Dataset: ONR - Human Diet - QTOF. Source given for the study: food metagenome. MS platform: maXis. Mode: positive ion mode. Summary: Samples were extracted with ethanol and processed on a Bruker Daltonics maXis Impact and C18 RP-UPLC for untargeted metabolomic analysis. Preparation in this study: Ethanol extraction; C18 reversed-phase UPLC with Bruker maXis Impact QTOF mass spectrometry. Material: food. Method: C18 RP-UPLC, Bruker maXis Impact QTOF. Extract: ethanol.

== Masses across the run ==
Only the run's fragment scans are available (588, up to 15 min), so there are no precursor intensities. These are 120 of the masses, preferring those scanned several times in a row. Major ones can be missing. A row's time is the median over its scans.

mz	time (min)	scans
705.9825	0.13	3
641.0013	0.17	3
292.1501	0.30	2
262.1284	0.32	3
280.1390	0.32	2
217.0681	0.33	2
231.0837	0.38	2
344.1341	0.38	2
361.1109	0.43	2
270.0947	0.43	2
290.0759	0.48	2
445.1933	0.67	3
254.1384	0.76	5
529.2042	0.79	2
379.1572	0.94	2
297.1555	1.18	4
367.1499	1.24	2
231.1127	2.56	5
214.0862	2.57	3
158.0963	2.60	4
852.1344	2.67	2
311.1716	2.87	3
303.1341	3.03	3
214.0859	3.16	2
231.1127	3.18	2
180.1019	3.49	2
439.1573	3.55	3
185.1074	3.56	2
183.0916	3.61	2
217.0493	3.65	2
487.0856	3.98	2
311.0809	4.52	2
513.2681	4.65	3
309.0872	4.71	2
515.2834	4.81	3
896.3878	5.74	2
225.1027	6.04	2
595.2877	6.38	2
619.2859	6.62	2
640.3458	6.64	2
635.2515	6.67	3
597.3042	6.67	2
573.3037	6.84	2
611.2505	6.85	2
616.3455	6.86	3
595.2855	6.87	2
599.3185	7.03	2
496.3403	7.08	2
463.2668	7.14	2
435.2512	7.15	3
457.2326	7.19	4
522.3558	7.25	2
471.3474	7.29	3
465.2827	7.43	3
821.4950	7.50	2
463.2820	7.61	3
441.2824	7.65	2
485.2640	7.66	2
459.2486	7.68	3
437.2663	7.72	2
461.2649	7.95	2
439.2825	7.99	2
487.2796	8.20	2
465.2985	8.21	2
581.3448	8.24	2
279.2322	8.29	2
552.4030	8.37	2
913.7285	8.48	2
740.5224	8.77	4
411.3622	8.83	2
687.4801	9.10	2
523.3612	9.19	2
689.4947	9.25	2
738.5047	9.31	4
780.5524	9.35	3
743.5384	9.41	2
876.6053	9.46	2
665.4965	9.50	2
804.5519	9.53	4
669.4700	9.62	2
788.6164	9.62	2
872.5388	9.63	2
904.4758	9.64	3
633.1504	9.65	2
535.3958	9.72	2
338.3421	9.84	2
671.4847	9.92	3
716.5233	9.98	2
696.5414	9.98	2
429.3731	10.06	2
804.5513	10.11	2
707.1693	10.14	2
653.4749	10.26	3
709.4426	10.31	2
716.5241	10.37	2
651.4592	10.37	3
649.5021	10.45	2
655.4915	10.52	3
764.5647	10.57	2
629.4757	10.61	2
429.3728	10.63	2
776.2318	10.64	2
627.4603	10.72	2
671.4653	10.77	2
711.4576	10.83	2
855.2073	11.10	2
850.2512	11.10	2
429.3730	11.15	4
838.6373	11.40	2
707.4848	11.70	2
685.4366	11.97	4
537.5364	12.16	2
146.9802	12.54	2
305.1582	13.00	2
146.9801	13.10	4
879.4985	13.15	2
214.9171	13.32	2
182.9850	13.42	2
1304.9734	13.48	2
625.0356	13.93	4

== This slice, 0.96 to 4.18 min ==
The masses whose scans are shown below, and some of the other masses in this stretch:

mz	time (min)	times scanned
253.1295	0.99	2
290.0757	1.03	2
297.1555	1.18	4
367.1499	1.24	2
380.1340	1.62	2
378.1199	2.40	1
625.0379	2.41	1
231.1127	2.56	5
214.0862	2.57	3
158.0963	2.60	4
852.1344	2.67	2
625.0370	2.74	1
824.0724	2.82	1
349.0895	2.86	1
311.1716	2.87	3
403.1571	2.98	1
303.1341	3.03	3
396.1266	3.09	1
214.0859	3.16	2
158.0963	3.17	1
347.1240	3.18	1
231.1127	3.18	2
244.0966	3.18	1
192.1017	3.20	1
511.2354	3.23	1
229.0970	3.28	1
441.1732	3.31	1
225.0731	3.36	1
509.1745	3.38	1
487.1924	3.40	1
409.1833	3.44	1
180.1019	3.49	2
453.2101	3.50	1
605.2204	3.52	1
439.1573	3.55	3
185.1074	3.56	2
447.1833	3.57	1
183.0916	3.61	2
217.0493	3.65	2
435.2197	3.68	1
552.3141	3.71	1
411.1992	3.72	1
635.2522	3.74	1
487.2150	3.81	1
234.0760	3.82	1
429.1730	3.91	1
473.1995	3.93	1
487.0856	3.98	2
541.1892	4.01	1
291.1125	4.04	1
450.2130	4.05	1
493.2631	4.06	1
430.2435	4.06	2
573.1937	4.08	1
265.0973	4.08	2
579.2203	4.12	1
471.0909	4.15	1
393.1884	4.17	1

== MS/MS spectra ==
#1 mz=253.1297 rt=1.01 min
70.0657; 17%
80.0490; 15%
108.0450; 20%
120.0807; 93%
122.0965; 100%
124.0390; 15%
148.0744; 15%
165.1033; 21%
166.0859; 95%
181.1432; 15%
Ion C11H17N4O3+, likely [M+H]+ of C11H16N4O3; structure open. (p = 0.83).
Peaks: m/z 70.0657 C4H8N+; m/z 80.0490 C5H6N+; m/z 108.0450 C6H6NO+; m/z 120.0807 C8H10N+; m/z 122.0965 C8H12N+; m/z 124.0390 C6H6NO2+; m/z 148.0744 C7H8N4+•; m/z 166.0859 C9H12NO2+

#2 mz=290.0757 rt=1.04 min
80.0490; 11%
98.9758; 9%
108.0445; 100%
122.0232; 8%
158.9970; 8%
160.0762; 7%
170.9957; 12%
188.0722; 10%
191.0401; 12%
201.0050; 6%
Fragments with one fitting formula: 122.0232 C6H4NO2+, 108.0445 C6H6NO+, 80.0490 C5H6N+.

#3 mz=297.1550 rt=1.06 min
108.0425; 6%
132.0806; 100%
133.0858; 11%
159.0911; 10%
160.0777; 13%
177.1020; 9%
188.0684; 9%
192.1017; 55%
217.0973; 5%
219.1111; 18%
Best ion formula, uncertain: C13H21N4O4+. (p = 0.58).
Structure candidates for C13H20N4O4 [M+H]+, most likely first: 15% COC(=O)C(CCCNC(=N)N)n1c(C=O)ccc1CO (in silico); 85% something else
Peaks: m/z 132.0806 C9H10N+; m/z 159.0911 C10H11N2+; m/z 177.1020 C10H13N2O+; m/z 192.1017 C11H14NO2+; m/z 217.0973 C12H13N2O2+

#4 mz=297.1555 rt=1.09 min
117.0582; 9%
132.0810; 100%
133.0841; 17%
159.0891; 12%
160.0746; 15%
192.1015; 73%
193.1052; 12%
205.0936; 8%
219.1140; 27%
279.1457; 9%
Best ion formula, uncertain: C13H21N4O4+. (p = 0.58).
Structure candidates for C13H20N4O4 [M+H]+, most likely first: 15% COC(=O)C(CCCNC(=N)N)n1c(C=O)ccc1CO (in silico); 85% something else
Peaks: m/z 132.0810 C9H10N+; m/z 192.1015 C11H14NO2+; m/z 205.0936 C6H13N4O4+; m/z 279.1457 C13H19N4O3+

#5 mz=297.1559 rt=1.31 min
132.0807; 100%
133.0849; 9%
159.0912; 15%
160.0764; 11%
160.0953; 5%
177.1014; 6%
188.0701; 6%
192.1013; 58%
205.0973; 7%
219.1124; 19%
Best ion formula, uncertain: C13H21N4O4+. (p = 0.58).
Structure candidates for C13H20N4O4 [M+H]+, most likely first: 15% COC(=O)C(CCCNC(=N)N)n1c(C=O)ccc1CO (in silico); 85% something else
Peaks: m/z 132.0807 C9H10N+; m/z 159.0912 C10H11N2+; m/z 160.0764 C10H10NO+; m/z 177.1014 C10H13N2O+; m/z 188.0701 C11H10NO2+; m/z 192.1013 C11H14NO2+; m/z 205.0973 C11H13N2O2+; m/z 219.1124 C12H15N2O2+

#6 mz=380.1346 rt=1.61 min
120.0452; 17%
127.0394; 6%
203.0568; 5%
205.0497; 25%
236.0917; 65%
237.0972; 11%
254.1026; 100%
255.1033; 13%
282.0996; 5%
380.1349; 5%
Best ion formula, uncertain: C18H22NO8+. (p = 0.74).
Peaks: m/z 120.0452 C7H6NO+; m/z 127.0394 C6H7O3+; m/z 205.0497 C11H9O4+; m/z 236.0917 C12H14NO4+; m/z 254.1026 C12H16NO5+; m/z 380.1349 C18H22NO8+ (precursor)

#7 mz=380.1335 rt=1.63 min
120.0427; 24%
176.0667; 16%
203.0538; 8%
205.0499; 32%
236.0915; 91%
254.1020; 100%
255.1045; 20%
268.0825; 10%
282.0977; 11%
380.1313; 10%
Best ion formula, uncertain: C18H22NO8+. (p = 0.74).
Peaks: m/z 205.0499 C11H9O4+; m/z 236.0915 C12H14NO4+; m/z 254.1020 C12H16NO5+; m/z 282.0977 C13H16NO6+; m/z 380.1313 C18H22NO8+ (precursor)

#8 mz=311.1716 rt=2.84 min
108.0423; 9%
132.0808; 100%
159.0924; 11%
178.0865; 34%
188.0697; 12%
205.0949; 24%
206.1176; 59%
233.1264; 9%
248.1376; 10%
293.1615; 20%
Tentative formulas, best first: C14H23N4O4+ 0.49. Losses from the precursor: H2O to 293.1615. Fragments with one fitting formula: 132.0808 C9H10N+.

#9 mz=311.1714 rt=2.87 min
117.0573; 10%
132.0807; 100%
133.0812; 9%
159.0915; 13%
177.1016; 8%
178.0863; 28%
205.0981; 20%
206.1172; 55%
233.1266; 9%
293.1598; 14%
Tentative formulas, best first: C14H23N4O4+ 0.79. Top candidate: [M+H]+ of C14H22N4O4. Assuming C14H23N4O4+: peaks explained: 293.1598 C14H21N4O3+, 206.1172 C12H16NO2+, 178.0863 C10H12NO2+, 177.1016 C10H13N2O+, 159.0915 C10H11N2+, 132.0807 C9H10N+. Losses from the precursor: H2O to 293.1598.

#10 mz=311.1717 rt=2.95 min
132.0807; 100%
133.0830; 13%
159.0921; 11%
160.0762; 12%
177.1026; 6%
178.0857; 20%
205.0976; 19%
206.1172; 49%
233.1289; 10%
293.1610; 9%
Tentative formulas, best first: C14H23N4O4+ 0.84. Top candidate: [M+H]+ of C14H22N4O4. Assuming C14H23N4O4+: peaks explained: 293.1610 C14H21N4O3+, 233.1289 C13H17N2O2+, 206.1172 C12H16NO2+, 205.0976 C11H13N2O2+, 178.0857 C10H12NO2+, 177.1026 C10H13N2O+, 160.0762 C10H10NO+, 159.0921 C10H11N2+, 132.0807 C9H10N+.

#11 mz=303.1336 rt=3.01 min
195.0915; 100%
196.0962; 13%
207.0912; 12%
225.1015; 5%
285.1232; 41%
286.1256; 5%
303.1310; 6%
Tentatively Aspergillspin B, OCC(O)C(O)CC(O)c1nccc2c1[nH]c1ccccc12 (C16H18N2O4, [M+H]+). (p = 0.63). Class: Harmala alkaloids.
Structure candidates for C16H18N2O4 [M+H]+, most likely first: 63% Aspergillspin B, OCC(O)C(O)CC(O)c1nccc2c1[nH]c1ccccc12; 37% something else
Peaks: m/z 195.0915 C13H11N2+; m/z 207.0912 C14H11N2+; m/z 225.1015 C14H13N2O+; m/z 285.1232 C16H17N2O3+; m/z 303.1310 C16H19N2O4+ (precursor)

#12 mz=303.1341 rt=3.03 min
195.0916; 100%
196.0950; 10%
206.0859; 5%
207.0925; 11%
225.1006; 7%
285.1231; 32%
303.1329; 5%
Tentatively Aspergillspin B, OCC(O)C(O)CC(O)c1nccc2c1[nH]c1ccccc12 (C16H18N2O4, [M+H]+). (p = 0.63). Class: Harmala alkaloids.
Structure candidates for C16H18N2O4 [M+H]+, most likely first: 63% Aspergillspin B, OCC(O)C(O)CC(O)c1nccc2c1[nH]c1ccccc12; 37% something else
Peaks: m/z 195.0916 C13H11N2+; m/z 207.0925 C14H11N2+; m/z 285.1231 C16H17N2O3+; m/z 303.1329 C16H19N2O4+ (precursor)

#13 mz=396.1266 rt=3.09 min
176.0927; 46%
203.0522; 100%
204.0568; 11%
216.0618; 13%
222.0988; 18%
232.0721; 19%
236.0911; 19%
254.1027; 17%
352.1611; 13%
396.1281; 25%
Losses from the precursor: C6H12O6 to 216.0618.

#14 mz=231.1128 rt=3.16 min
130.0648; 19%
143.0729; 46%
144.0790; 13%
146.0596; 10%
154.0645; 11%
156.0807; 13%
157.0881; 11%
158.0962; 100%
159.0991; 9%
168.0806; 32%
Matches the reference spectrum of Tetrahydroharman-3-carboxylic acid. Formula C13H14N2O2, ion [M+H]+, structure CC1NC(C(=O)O)Cc2c1[nH]c1ccccc21. Compound class: Alkaloids and derivatives / Harmala alkaloids.
Peaks: m/z 130.0648 C9H8N+ indolylmethyl (quinolinium); m/z 143.0729 C10H9N+•; m/z 146.0596 C9H8NO+; m/z 154.0645 C11H8N+; m/z 156.0807 C11H10N+; m/z 157.0881 C11H11N+•; m/z 158.0962 C11H12N+; m/z 168.0806 C12H10N+

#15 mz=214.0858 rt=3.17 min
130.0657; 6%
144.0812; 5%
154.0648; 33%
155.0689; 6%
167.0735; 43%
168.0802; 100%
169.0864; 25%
Appears at about the same time as scan 14, and the two masses fit one molecule, C13H14N2O2, as [M+H]+ there and [M+H-NH3]+ here. So this ion is probably C13H12NO2+.
Structure candidates for C13H11NO2 [M+H]+, most likely first: 7% 5-(1H-indol-3-yl)penta-2,4-dienoic acid, O=C(O)C=CC=Cc1c[nH]c2ccccc12; 5% 2-(3H-pyrrolo[1,2-a]indol-3-yl)acetic acid, O=C(O)CC1C=Cn2c1cc1ccccc12; 88% something else
Peaks: m/z 130.0657 C9H8N+; m/z 144.0812 C10H10N+; m/z 154.0648 C11H8N+; m/z 167.0735 C12H9N+•; m/z 168.0802 C12H10N+

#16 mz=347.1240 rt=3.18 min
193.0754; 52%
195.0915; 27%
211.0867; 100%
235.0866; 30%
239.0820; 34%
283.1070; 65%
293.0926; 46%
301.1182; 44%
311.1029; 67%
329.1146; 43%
Ion C17H19N2O6+, likely [M+H]+ of C17H18N2O6; structure open. (p = 0.87).
Structure candidates for C17H18N2O6 [M+H]+, most likely first: 18% O=C(O)c1cc2c([nH]c3ccccc32)c(C(O)CC(O)C(O)CO)n1 (in silico); 82% something else
Peaks: m/z 193.0754 C13H9N2+; m/z 195.0915 C13H11N2+; m/z 211.0867 C13H11N2O+; m/z 235.0866 C15H11N2O+; m/z 239.0820 C14H11N2O2+; m/z 283.1070 C16H15N2O3+; m/z 293.0926 C17H13N2O3+; m/z 301.1182 C16H17N2O4+; m/z 311.1029 C17H15N2O4+

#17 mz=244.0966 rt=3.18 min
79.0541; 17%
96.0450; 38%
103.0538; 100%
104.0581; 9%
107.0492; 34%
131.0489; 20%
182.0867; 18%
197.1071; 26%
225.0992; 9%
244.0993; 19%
Best ion formula, uncertain: C14H14NO3+. (p = 0.76).
Peaks: m/z 79.0541 C6H7+; m/z 96.0450 C5H6NO+; m/z 103.0538 C8H7+; m/z 107.0492 C7H7O+; m/z 131.0489 C9H7O+; m/z 244.0993 C14H14NO3+ (precursor)

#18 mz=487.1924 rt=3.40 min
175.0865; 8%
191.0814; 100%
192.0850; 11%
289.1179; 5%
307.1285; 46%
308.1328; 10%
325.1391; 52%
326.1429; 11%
Ion C21H31N2O11+, likely [M+H]+ of C21H30N2O11; structure open. (p = 0.85). Class: Diazanaphthalenes.
Peaks: m/z 175.0865 C10H11N2O+; m/z 191.0814 C10H11N2O2+; m/z 289.1179 C15H17N2O4+; m/z 307.1285 C15H19N2O5+; m/z 325.1391 C15H21N2O6+

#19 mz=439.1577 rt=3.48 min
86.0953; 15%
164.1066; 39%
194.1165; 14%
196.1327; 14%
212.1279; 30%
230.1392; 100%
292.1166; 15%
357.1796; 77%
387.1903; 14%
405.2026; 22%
Fragments with one fitting formula: 164.1066 C10H14NO+.

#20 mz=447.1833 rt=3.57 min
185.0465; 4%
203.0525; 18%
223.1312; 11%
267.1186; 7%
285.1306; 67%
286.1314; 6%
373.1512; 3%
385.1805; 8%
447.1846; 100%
Ion C18H32NaO11+, likely [M+Na]+ of C18H32O11; structure open. (p = 0.97).
Peaks: m/z 203.0525 C6H12NaO6+; m/z 223.1312 C11H20NaO3+; m/z 285.1306 C12H22NaO6+; m/z 447.1846 C18H32NaO11+ (precursor)

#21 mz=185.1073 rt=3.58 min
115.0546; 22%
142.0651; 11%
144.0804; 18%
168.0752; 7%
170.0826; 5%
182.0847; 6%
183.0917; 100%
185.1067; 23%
The ion is C12H13N2+. This scan alone may not settle the call.

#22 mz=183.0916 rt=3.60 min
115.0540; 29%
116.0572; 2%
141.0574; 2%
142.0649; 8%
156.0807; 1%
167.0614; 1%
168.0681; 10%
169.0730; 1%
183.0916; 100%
C12H10N2, seen as [M+H]+; assigned to Harman, Cc1nccc2c1[nH]c1ccccc12. (p = 0.93). Class: Harmala alkaloids.
Structure candidates for C12H10N2 [M+H]+, most likely first: 93% Harman, Cc1nccc2c1[nH]c1ccccc12; 7% something else
Peaks: m/z 115.0540 C9H7+; m/z 142.0649 C10H8N+; m/z 156.0807 C11H10N+; m/z 168.0681 C11H8N2+•; m/z 183.0916 C12H11N2+ (precursor)

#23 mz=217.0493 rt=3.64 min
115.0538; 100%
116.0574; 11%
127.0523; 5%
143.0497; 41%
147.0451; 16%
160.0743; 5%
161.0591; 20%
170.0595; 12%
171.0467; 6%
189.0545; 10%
The ion is C12H9O4+. (p = 1.00).
Peaks: m/z 115.0538 C9H7+; m/z 143.0497 C10H7O+; m/z 161.0591 C10H9O2+; m/z 189.0545 C11H9O3+

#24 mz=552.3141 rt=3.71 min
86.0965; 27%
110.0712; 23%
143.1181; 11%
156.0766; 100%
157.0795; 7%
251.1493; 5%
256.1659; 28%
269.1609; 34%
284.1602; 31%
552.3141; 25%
The ion is C25H42N7O7+. (p = 0.99). Class: Polypeptides.
Peaks: m/z 86.0965 C5H12N+; m/z 110.0712 C5H8N3+; m/z 143.1181 C7H15N2O+; m/z 156.0766 C6H10N3O2+; m/z 256.1659 C12H22N3O3+; m/z 269.1609 C12H21N4O3+; m/z 284.1602 C13H22N3O4+; m/z 552.3141 C25H42N7O7+ (precursor)

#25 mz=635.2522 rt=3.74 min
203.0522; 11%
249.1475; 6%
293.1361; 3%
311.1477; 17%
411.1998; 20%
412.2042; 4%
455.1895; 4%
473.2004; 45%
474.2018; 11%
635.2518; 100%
Ion C26H44NaO16+, likely [M+Na]+ of C26H44O16; structure open. (p = 0.94).
Structure candidates for C26H44O16 [M+Na]+, most likely first: 19% CC(CC=CCC(C)C(CC(=O)O)OC1OC(CO)C(O)C(O)C1O)C(CC(=O)O)OC1OC(CO)C(O)C(O)C1O; 81% something else
Peaks: m/z 203.0522 C6H12NaO6+; m/z 249.1475 C15H21O3+; m/z 293.1361 C14H22NaO5+; m/z 311.1477 C16H23O6+; m/z 455.1895 C20H32NaO10+; m/z 635.2518 C26H44NaO16+ (precursor)

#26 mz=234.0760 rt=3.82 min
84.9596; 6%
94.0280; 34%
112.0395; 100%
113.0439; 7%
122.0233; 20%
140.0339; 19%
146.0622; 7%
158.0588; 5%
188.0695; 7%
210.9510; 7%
Ion C12H12NO4+, likely [M+H]+ of C12H11NO4; structure open. (p = 0.88).
Peaks: m/z 94.0280 C5H4NO+; m/z 112.0395 C5H6NO2+; m/z 122.0233 C6H4NO2+; m/z 140.0339 C6H6NO3+

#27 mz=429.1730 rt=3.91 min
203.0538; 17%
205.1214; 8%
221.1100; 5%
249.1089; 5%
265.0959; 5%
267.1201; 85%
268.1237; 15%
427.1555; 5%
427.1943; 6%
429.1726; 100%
Ion C18H30NaO10+, likely [M+Na]+ of C18H30O10; structure open. (p = 0.97).
Peaks: m/z 205.1214 C13H17O2+; m/z 249.1089 C12H18NaO4+; m/z 267.1201 C12H20NaO5+; m/z 429.1726 C18H30NaO10+ (precursor)

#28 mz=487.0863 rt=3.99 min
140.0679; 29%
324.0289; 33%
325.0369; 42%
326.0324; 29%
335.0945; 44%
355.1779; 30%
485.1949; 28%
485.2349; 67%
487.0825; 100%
Best ion formula, uncertain: C21H20NaO12+. This scan alone may not settle the call.

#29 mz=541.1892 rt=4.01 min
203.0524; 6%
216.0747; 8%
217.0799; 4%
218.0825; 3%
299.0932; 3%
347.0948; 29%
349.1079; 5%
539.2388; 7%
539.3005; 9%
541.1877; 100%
Ion C23H34NaO13+, likely [M+Na]+ of C23H34O13; structure open. (p = 0.74).
Peaks: m/z 203.0524 C6H12NaO6+; m/z 216.0747 C11H13NaO3+•; m/z 347.0948 C12H20NaO10+; m/z 541.1877 C23H34NaO13+ (precursor)

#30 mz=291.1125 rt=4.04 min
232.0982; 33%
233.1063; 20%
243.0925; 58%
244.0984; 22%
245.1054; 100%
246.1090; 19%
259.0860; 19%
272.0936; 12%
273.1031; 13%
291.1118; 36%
Ion C18H15N2O2+, likely [M+H]+ of C18H14N2O2; structure open.

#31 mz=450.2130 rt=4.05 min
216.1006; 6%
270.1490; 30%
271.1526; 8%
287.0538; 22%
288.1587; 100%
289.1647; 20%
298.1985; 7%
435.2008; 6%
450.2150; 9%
The ion is C23H32NO8+. (p = 0.91).
Structure candidates for C23H31NO8 [M+H]+, most likely first: 18% CN1CCC23c4c5ccc(O)c4OC2C(OC2OC(CO)C(O)C(O)C2O)CCC3C1C5; 5% CN1CCC23C4=C5CCC(OC6OC(CO)C(O)C(O)C6O)=C4OC2C(O)C=CC3C1C5; 77% something else
Peaks: m/z 270.1490 C17H20NO2+; m/z 288.1587 C17H22NO3+; m/z 450.2150 C23H32NO8+ (precursor)

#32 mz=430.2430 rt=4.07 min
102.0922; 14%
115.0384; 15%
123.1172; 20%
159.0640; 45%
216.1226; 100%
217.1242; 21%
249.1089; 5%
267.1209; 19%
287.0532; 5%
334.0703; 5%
Fragments with one fitting formula: 123.1172 C9H15+, 115.0384 C5H7O3+.

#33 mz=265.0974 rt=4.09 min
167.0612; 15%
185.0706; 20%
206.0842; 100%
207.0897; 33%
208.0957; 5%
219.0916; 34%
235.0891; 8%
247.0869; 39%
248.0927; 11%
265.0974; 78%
Likely Perlolyrine, OCc1ccc(-c2nccc3c2[nH]c2ccccc23)o1 (C16H12N2O2, [M+H]+). (p = 0.74).
Structure candidates for C16H12N2O2 [M+H]+, most likely first: 74% Perlolyrine, OCc1ccc(-c2nccc3c2[nH]c2ccccc23)o1; 26% something else
Peaks: m/z 167.0612 C11H7N2+ (piece *c1nccc2c1[nH]c1ccccc12); m/z 185.0706 C11H9N2O+; m/z 206.0842 C14H10N2+•; m/z 219.0916 C15H11N2+; m/z 247.0869 C16H11N2O+; m/z 265.0974 C16H13N2O2+ (precursor)

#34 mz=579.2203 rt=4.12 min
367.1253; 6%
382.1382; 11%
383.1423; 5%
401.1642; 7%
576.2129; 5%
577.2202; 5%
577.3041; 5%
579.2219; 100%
Best ion formula, uncertain: C30H36NaO10+.

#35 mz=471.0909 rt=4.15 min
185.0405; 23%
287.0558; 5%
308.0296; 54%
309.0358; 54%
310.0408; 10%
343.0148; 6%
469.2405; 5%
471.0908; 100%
[M+Na]+ of C21H20O11; probably Kaempferol-3-O-glucoside, O=c1c(OC2OC(CO)C(O)C(O)C2O)c(-c2ccc(O)cc2)oc2cc(O)cc(O)c12 or a near isomer. (p = 0.82). Class: Flavonoids.
Peaks: m/z 287.0558 C15H11O6+; m/z 308.0296 C15H9NaO6+•; m/z 309.0358 C15H10NaO6+; m/z 471.0908 C21H20NaO11+ (precursor)

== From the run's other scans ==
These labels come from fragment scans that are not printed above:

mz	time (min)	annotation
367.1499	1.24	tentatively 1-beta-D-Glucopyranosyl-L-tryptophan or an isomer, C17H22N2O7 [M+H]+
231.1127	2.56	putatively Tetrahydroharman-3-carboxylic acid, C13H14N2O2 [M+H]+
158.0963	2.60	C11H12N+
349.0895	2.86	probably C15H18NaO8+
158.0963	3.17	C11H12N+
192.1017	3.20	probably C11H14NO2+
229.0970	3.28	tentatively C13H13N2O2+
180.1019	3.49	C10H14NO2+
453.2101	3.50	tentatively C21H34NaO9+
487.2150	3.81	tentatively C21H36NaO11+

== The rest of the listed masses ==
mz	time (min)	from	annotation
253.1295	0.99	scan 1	probably C11H16N4O3 [M+H]+
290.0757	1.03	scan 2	no label
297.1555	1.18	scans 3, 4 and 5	tentatively C13H21N4O4+
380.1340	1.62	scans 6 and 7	tentatively C18H22NO8+
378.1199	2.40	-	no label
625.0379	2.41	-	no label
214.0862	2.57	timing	probably [M+H-NH3]+ of the molecule that gives 231.1127 (putatively Tetrahydroharman-3-carboxylic acid)
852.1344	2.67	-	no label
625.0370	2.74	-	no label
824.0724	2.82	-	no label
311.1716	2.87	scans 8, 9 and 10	no label
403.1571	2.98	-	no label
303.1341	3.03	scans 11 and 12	tentatively Aspergillspin B, C16H18N2O4 [M+H]+
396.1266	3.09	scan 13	no label
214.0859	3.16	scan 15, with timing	probably [M+H-NH3]+ of the molecule that gives 231.1127 (putatively Tetrahydroharman-3-carboxylic acid)
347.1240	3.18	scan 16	probably C17H18N2O6 [M+H]+
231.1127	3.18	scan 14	putatively Tetrahydroharman-3-carboxylic acid, C13H14N2O2 [M+H]+
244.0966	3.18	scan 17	tentatively C14H14NO3+
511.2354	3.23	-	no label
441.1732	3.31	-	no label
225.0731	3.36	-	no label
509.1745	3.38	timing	probably [M+Na]+ of the molecule that gives 487.1924 (C21H30N2O11)
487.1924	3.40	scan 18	probably C21H30N2O11 [M+H]+
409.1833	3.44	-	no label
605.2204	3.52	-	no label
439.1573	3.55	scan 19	no label
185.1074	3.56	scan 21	probably C12H13N2+
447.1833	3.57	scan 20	probably C18H32O11 [M+Na]+
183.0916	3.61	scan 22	Harman, C12H10N2 [M+H]+
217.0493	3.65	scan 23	C12H9O4+
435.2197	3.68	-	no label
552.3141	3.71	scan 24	C25H42N7O7+
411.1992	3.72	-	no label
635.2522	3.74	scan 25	probably C26H44O16 [M+Na]+
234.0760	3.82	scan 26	probably C12H11NO4 [M+H]+
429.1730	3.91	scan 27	probably C18H30O10 [M+Na]+
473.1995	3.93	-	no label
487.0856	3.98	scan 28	tentatively C21H20NaO12+
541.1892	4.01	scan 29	probably C23H34O13 [M+Na]+
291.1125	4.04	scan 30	probably C18H14N2O2 [M+H]+
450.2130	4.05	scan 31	C23H32NO8+
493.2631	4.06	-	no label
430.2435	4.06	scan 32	no label
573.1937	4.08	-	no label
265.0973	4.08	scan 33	likely Perlolyrine, C16H12N2O2 [M+H]+
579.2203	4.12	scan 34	tentatively C30H36NaO10+
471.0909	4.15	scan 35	likely Kaempferol-3-O-glucoside or an isomer, C21H20O11 [M+Na]+
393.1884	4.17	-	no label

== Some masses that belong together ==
- At 2.56 min, 2 masses probably come from one molecule, putatively Tetrahydroharman-3-carboxylic acid (C13H14N2O2): 231.1127 [M+H]+ and 214.0862 [M+H-NH3]+.
- At 3.18 min, 2 masses probably come from one molecule, putatively Tetrahydroharman-3-carboxylic acid (C13H14N2O2): 231.1127 [M+H]+ and 214.0859 [M+H-NH3]+.
- At 3.40 min, 2 masses probably come from one molecule, C21H30N2O11: 487.1924 [M+H]+ and 509.1745 [M+Na]+.